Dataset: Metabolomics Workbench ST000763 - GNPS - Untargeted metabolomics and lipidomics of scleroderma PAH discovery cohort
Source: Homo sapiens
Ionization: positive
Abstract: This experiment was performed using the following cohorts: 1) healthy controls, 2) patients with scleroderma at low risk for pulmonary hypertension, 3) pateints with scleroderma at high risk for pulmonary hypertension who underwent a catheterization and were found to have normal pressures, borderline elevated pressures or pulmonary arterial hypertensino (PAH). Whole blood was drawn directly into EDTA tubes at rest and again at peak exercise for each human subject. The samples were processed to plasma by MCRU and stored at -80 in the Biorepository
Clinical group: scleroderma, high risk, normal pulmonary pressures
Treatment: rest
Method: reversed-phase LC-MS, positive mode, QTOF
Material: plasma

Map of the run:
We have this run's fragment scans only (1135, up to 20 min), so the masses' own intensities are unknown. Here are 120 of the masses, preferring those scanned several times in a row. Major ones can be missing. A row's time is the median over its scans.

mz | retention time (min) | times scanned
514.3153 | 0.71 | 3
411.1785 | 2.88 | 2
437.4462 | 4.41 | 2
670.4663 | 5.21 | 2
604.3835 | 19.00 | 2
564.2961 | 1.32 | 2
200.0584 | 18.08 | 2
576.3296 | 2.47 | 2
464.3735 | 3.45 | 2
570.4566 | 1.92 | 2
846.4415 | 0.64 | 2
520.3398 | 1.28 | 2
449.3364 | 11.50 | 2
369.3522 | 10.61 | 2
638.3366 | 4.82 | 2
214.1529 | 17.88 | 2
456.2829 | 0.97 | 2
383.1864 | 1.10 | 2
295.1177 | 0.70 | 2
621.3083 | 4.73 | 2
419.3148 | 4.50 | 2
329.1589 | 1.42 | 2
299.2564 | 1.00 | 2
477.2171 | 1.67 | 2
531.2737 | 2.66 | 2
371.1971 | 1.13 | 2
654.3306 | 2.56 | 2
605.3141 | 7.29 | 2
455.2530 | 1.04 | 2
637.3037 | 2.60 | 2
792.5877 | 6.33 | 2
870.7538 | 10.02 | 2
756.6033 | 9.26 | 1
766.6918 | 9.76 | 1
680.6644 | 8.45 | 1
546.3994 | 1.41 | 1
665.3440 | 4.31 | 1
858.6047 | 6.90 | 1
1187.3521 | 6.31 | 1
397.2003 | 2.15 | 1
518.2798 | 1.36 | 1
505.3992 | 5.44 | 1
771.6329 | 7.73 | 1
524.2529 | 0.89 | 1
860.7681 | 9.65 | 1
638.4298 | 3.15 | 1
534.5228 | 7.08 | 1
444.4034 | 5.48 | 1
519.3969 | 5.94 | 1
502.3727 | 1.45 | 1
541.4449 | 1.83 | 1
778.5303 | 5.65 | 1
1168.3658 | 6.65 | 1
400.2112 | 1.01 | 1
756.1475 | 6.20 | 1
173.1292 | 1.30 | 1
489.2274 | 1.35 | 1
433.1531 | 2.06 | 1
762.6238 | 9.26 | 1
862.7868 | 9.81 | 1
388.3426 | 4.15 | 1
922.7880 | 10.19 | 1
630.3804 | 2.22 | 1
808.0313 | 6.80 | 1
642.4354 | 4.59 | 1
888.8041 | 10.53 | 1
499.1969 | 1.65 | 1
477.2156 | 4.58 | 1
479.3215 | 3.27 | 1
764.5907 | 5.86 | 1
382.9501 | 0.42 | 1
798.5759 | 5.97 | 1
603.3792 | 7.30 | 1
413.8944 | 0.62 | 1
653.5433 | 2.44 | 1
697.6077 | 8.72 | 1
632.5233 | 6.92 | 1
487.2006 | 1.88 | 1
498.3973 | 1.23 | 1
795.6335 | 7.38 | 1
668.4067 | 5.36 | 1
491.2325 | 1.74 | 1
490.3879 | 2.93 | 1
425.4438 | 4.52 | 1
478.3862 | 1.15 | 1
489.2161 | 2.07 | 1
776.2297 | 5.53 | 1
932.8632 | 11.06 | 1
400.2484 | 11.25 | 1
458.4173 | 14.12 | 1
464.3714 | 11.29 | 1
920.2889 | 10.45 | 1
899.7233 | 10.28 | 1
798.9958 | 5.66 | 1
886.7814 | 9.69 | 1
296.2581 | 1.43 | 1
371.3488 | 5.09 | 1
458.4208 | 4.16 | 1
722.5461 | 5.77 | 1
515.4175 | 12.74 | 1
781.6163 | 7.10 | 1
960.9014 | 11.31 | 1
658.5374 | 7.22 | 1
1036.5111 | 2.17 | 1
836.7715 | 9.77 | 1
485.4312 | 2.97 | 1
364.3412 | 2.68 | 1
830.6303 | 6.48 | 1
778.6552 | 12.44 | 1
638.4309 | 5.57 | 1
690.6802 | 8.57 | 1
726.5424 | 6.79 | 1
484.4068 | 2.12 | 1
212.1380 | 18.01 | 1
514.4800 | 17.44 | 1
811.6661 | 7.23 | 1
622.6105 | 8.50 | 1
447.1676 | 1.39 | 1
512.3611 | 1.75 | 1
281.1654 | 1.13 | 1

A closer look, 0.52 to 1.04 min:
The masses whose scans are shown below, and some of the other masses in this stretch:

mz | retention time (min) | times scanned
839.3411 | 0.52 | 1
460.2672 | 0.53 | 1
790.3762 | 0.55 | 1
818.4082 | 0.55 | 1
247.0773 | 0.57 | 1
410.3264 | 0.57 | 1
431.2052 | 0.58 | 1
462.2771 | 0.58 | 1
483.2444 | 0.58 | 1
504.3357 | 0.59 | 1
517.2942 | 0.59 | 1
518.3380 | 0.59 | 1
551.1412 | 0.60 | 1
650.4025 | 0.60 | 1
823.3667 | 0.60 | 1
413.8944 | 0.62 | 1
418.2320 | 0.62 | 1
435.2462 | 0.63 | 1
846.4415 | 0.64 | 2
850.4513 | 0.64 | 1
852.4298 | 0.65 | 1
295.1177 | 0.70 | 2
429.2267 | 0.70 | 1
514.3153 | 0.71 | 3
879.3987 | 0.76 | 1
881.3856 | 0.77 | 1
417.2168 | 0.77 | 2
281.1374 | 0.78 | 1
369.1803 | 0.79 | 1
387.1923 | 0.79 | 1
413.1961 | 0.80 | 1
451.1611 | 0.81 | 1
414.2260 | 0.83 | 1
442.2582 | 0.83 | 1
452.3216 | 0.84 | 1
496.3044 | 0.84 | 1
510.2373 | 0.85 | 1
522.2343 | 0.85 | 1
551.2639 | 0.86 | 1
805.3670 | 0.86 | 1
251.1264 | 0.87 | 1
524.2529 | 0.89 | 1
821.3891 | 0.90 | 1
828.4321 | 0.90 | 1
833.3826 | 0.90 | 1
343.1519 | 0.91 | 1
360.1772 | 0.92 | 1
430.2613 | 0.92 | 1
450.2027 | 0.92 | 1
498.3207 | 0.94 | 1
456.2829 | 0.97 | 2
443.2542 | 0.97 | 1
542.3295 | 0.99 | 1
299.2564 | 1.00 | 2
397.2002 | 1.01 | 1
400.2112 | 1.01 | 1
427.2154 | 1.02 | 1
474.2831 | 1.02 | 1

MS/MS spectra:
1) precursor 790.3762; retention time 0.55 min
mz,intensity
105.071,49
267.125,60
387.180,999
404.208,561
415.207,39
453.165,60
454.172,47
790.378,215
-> Ion formula probably C44H56NO12+. Another ion of the same compound would help confirm this. Confidence 0.63.
Peak assignments: 790.378 = C44H56NO12+ precursor; 454.172 = C21H28NO10+; 404.208 = C22H30NO6+; 387.180 = C22H27O6+; 105.071 = C8H9+

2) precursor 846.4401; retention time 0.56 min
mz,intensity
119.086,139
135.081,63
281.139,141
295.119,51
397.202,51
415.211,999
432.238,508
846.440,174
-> Fragments with one fitting formula: 135.081 C9H11O+, 119.086 C9H11+.

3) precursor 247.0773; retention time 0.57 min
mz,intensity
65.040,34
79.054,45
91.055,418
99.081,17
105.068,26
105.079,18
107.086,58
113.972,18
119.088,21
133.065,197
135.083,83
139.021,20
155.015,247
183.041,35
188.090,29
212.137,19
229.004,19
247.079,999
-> Ion formula probably C14H15O2S+. Confidence 0.77.
Structure candidates for C14H14O2S [M+H]+, most likely first: 1-methyl-4-(4-methylphenyl)sulfonylbenzene, Cc1ccc(S(=O)(=O)c2ccc(C)cc2)cc1: 0.38; not listed: 0.62
Peak assignments: 247.079 = C14H15O2S+ precursor; 155.015 = C7H7O2S+ loss of C7H8; 139.021 = C7H7OS+; 133.065 = C9H9O+; 107.086 = C8H11+; 99.081 = C6H11O+; 79.054 = C6H7+

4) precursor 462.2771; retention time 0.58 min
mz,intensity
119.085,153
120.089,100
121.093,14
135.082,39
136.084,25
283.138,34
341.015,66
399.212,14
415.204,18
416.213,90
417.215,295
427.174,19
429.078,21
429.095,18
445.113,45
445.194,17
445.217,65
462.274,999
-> Ion formula probably C28H36N3O3+. A better scan would help confirm this. Confidence 0.61.
Peak assignments: 462.274 = C28H36N3O3+ precursor; 417.215 = C26H29N2O3+ loss of C2H7N; 119.085 = C9H11+

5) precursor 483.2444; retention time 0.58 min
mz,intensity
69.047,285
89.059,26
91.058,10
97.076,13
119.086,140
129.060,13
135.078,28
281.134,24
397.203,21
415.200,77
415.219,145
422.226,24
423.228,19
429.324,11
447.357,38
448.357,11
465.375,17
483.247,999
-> Fragments with one fitting formula: 119.086 C9H11+, 89.059 C4H9O2+.

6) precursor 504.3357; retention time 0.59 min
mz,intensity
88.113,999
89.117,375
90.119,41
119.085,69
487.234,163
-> Fragments with one fitting formula: 119.085 C9H11+, 88.113 C5H14N+.

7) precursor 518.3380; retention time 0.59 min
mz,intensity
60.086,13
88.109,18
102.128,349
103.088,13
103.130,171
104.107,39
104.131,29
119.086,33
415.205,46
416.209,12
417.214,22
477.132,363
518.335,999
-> Fragments with one fitting formula: 119.086 C9H11+, 104.107 C5H14NO+, 102.128 C6H16N+.

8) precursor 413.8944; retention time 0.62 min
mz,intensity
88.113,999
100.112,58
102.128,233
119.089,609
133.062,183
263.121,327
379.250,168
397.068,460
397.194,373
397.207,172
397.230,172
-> Likely inorganic or metal-containing ion. A better scan would help confirm this. Confidence 0.77.

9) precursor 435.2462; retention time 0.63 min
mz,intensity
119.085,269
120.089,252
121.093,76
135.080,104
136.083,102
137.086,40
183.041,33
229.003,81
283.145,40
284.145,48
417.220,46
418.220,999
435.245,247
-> Mass differences fit NH3 to 418.220. Fragments with one fitting formula: 119.085 C9H11+.

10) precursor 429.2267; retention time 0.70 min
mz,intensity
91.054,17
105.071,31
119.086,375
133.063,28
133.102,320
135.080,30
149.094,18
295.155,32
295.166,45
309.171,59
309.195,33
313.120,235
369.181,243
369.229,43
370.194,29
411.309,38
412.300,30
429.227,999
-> C25H33O6+; most likely C25H32O6 as [M+H]+. No structure assigned. Confidence 0.71.
Structure candidates for C25H32O6 [M+H]+, most likely first: Cc1ccc(C2OC3COC(c4ccc(C(C)C)cc4)OC3C(C(O)CO)O2)cc1C: 0.12; Cc1ccc(C2OCC3OC(c4ccc(C(C)C)cc4)OC(C(O)CO)C3O2)cc1C: 0.06; not listed: 0.82
Peak assignments: 429.227 = C25H33O6+ precursor; 313.120 = C22H17O2+; 309.171 = C17H25O5+; 295.155 = C16H23O5+; 135.080 = C9H11O+; 133.102 = C10H13+; 119.086 = C9H11+; 105.071 = C8H9+; 91.054 = C7H7+

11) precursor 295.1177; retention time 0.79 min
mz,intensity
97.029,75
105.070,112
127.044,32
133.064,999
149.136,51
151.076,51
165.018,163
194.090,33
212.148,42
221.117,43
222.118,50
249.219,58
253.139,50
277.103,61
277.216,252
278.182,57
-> Mass differences fit C6H10O5 to 133.064. Tentative formulas, best first: C15H19O6+, score 0.68. If right, neutral C15H18O6, [M+H]+. If C15H19O6+: assigned product ions: 221.117 C13H17O3+, 165.018 C8H5O4+, 151.076 C9H11O2+, 133.064 C9H9O+, 105.070 C8H9+, 97.029 C5H5O2+.

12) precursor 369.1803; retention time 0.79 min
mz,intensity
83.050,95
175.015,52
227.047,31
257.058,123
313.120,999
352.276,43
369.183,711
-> Ion formula probably C21H25N2O4+. Confidence 0.73.
Peak assignments: 369.183 = C21H25N2O4+ precursor; 313.120 = C17H17N2O4+ loss of C4H8; 83.050 = C5H7O+

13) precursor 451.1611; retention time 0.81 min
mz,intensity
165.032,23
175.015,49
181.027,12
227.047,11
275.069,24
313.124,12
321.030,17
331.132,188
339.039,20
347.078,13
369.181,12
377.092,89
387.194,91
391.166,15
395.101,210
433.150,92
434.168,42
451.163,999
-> Mass differences fit H2O to 433.150, C4H8 to 395.101. Tentative formulas, best first: C21H28N2O7P+, score 0.34.

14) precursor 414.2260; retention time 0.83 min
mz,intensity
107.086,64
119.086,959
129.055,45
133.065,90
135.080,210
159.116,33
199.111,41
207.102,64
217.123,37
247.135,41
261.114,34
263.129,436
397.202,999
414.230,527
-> C24H32NO5+; most likely C24H28O5 as [M+NH4]+. No structure assigned. Confidence 0.88.
Peak assignments: 414.230 = C24H32NO5+ precursor; 397.202 = C24H29O5+ loss of NH3; 263.129 = C15H19O4+; 207.102 = C12H15O3+; 199.111 = C14H15O+; 135.080 = C9H11O+; 133.065 = C9H9O+; 129.055 = C6H9O3+; 119.086 = C9H11+; 107.086 = C8H11+

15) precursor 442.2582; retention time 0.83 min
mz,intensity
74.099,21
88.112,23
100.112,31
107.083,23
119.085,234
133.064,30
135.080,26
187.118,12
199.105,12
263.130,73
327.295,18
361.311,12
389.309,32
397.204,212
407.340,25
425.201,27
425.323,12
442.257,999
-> Fragments with one fitting formula: 100.112 C6H14N+, 88.112 C5H14N+.

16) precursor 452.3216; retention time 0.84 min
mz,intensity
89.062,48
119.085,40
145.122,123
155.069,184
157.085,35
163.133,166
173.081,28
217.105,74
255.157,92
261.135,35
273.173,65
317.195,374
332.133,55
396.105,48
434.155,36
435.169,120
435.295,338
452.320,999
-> Mass differences fit NH3 to 435.295. Fragments with one fitting formula: 163.133 C8H19O3+, 119.085 C9H11+.

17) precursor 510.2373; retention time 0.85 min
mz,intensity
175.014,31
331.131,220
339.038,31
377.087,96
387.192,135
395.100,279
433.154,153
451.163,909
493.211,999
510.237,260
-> C22H42NO8P2+; most likely C22H38O8P2 as [M+NH4]+. No structure assigned. A better scan would help confirm this. Confidence 0.80.
Peak assignments: 510.237 = C22H42NO8P2+ precursor; 493.211 = C22H39O8P2+ loss of NH3; 451.163 = C19H33O8P2+ loss of C3H9N; 433.154 = C19H31O7P2+; 395.100 = C15H25O8P2+

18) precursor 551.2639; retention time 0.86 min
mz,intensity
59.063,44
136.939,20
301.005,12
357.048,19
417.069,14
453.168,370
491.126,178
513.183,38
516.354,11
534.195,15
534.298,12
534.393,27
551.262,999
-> Ion formula probably C24H45N2O8P2+. Another ion of the same compound would help confirm this. Confidence 0.62.
Peak assignments: 551.262 = C24H45N2O8P2+ precursor; 453.168 = C21H31N2O5P2+

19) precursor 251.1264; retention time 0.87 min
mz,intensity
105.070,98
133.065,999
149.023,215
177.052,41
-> C14H19O4+; most likely C14H18O4 as [M+H]+. No structure assigned. Confidence 0.81. Class: Benzene and substituted derivatives.
Peak assignments: 149.023 = C8H5O3+; 133.065 = C9H9O+; 105.070 = C8H9+

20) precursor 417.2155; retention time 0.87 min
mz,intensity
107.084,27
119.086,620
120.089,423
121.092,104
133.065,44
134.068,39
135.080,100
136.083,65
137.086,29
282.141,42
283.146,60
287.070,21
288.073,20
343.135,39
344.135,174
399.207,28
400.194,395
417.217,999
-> Tentative formulas, best first: C23H30FN2O4+, score 0.80. If right, neutral C23H29FN2O4, [M+H]+. If C23H30FN2O4+: assigned ions: 400.194 C23H27FNO4+, 399.207 C23H28FN2O3+, 343.135 C20H20FO4+, 135.080 C9H11O+, 107.084 C8H11+.

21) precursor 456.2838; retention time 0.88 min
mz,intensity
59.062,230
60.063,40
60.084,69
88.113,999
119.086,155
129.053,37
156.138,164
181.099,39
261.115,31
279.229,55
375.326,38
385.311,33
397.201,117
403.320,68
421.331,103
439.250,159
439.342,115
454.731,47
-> Fragments with one fitting formula: 119.086 C9H11+, 88.113 C5H14N+.

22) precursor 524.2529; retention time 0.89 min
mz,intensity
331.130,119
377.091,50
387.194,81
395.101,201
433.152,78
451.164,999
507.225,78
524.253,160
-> Unassigned.

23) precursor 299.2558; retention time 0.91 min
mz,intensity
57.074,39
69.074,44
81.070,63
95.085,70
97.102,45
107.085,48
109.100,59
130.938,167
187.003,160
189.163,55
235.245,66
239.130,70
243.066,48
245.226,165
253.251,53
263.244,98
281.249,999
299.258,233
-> C18H35O3+; most likely C18H34O3 as [M+H]+. No structure assigned. A better scan would help confirm this. Confidence 0.74.
Structure candidates for C18H34O3 [M+H]+, most likely first: 10-Oxooctadecanoic acid, CCCCCCCCC(=O)CCCCCCCCC(=O)O: 0.10; 12-Oxooctadecanoic acid, CCCCCCC(=O)CCCCCCCCCCC(=O)O: 0.06; 4-Oxooctadecanoic acid, CCCCCCCCCCCCCCC(=O)CCC(=O)O: 0.03; not listed: 0.81
Peak assignments: 299.258 = C18H35O3+ precursor; 281.249 = C18H33O2+ loss of H2O; 245.226 = C18H29+ loss of 3 H2O; 109.100 = C8H13+; 107.085 = C8H11+; 97.102 = C7H13+; 95.085 = C7H11+; 81.070 = C6H9+

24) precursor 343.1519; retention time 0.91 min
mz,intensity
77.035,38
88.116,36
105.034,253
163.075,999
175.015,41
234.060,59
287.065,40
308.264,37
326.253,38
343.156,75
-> Ion formula probably C20H23O5+. Another ion of the same compound would help confirm this. Confidence 0.86.
Peak assignments: 343.156 = C20H23O5+ precursor; 163.075 = C10H11O2+; 105.034 = C7H5O+

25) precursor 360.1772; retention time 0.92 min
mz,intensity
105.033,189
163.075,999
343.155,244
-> [M+NH4]+ of C20H22O5; a weak lead is Di(propylene glycol) dibenzoate, CC(COCC(C)OC(=O)c1ccccc1)OC(=O)c1ccccc1 or something close to it. Confidence 0.64.
Structure candidates for C20H22O5 [M+NH4]+, most likely first: Di(propylene glycol) dibenzoate, CC(COCC(C)OC(=O)c1ccccc1)OC(=O)c1ccccc1: 0.29; 2-(2-benzoyloxypropoxy)propyl benzoate, CC(COC(=O)c1ccccc1)OCC(C)OC(=O)c1ccccc1: 0.10; 2-(1-benzoyloxypropan-2-yloxy)propyl benzoate, CC(COC(=O)c1ccccc1)OC(C)COC(=O)c1ccccc1: 0.08; 3-(3-benzoyloxypropoxy)propyl benzoate, O=C(OCCCOCCCOC(=O)c1ccccc1)c1ccccc1: 0.07; not listed: 0.46
Peak assignments: 343.155 = C20H23O5+ loss of NH3; 163.075 = C10H11O2+; 105.033 = C7H5O+

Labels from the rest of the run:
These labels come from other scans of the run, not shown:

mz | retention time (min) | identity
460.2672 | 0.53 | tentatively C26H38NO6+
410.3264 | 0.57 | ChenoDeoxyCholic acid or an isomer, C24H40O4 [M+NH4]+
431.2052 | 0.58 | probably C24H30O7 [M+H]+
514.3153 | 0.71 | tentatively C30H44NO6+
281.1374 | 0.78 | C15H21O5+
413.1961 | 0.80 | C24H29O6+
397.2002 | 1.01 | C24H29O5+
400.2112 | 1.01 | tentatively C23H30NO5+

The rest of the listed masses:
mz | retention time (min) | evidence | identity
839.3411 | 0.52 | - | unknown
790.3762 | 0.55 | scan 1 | tentatively C44H56NO12+
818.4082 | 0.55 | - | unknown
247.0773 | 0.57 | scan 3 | tentatively C14H15O2S+
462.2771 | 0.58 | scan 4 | tentatively C28H36N3O3+
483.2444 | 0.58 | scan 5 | unknown
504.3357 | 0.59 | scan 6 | unknown
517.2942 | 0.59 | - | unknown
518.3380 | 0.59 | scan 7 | unknown
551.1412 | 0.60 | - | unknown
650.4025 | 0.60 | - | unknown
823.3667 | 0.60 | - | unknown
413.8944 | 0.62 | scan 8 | probably an inorganic or metal-containing ion
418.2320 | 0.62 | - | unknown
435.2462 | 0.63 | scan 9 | unknown
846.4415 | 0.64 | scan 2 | unknown
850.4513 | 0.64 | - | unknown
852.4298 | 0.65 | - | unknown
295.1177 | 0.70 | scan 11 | unknown
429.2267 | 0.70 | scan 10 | probably C25H32O6 [M+H]+
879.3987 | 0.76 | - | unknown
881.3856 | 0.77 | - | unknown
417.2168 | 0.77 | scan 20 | unknown
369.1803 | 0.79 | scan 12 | tentatively C21H25N2O4+
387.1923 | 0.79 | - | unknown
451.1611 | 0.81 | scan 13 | unknown
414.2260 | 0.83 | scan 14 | probably C24H28O5 [M+NH4]+
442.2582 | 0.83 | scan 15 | unknown
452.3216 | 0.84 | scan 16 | unknown
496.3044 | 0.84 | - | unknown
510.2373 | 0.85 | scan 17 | probably C22H38O8P2 [M+NH4]+
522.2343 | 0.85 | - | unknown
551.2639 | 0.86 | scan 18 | tentatively C24H45N2O8P2+
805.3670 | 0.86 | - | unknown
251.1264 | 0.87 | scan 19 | probably C14H18O4 [M+H]+
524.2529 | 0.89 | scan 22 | unknown
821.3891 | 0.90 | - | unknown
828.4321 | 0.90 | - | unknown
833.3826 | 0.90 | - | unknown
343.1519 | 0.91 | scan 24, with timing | probably [M+H]+ of the molecule that gives 360.1772 (tentatively Di(propylene glycol) dibenzoate or an isomer), usually a lab contaminant
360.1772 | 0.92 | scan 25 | tentatively Di(propylene glycol) dibenzoate or an isomer, C20H22O5 [M+NH4]+, usually a lab contaminant
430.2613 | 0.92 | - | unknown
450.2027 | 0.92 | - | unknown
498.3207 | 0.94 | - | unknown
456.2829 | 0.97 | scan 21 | unknown
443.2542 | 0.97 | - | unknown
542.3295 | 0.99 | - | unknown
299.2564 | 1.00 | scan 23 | probably C18H34O3 [M+H]+
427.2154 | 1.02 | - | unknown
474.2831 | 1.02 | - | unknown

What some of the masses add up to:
- At 0.92 min, 2 masses probably come from one molecule, tentatively Di(propylene glycol) dibenzoate or an isomer (C20H22O5), usually a lab contaminant: 360.1772 [M+NH4]+ and 343.1519 [M+H]+.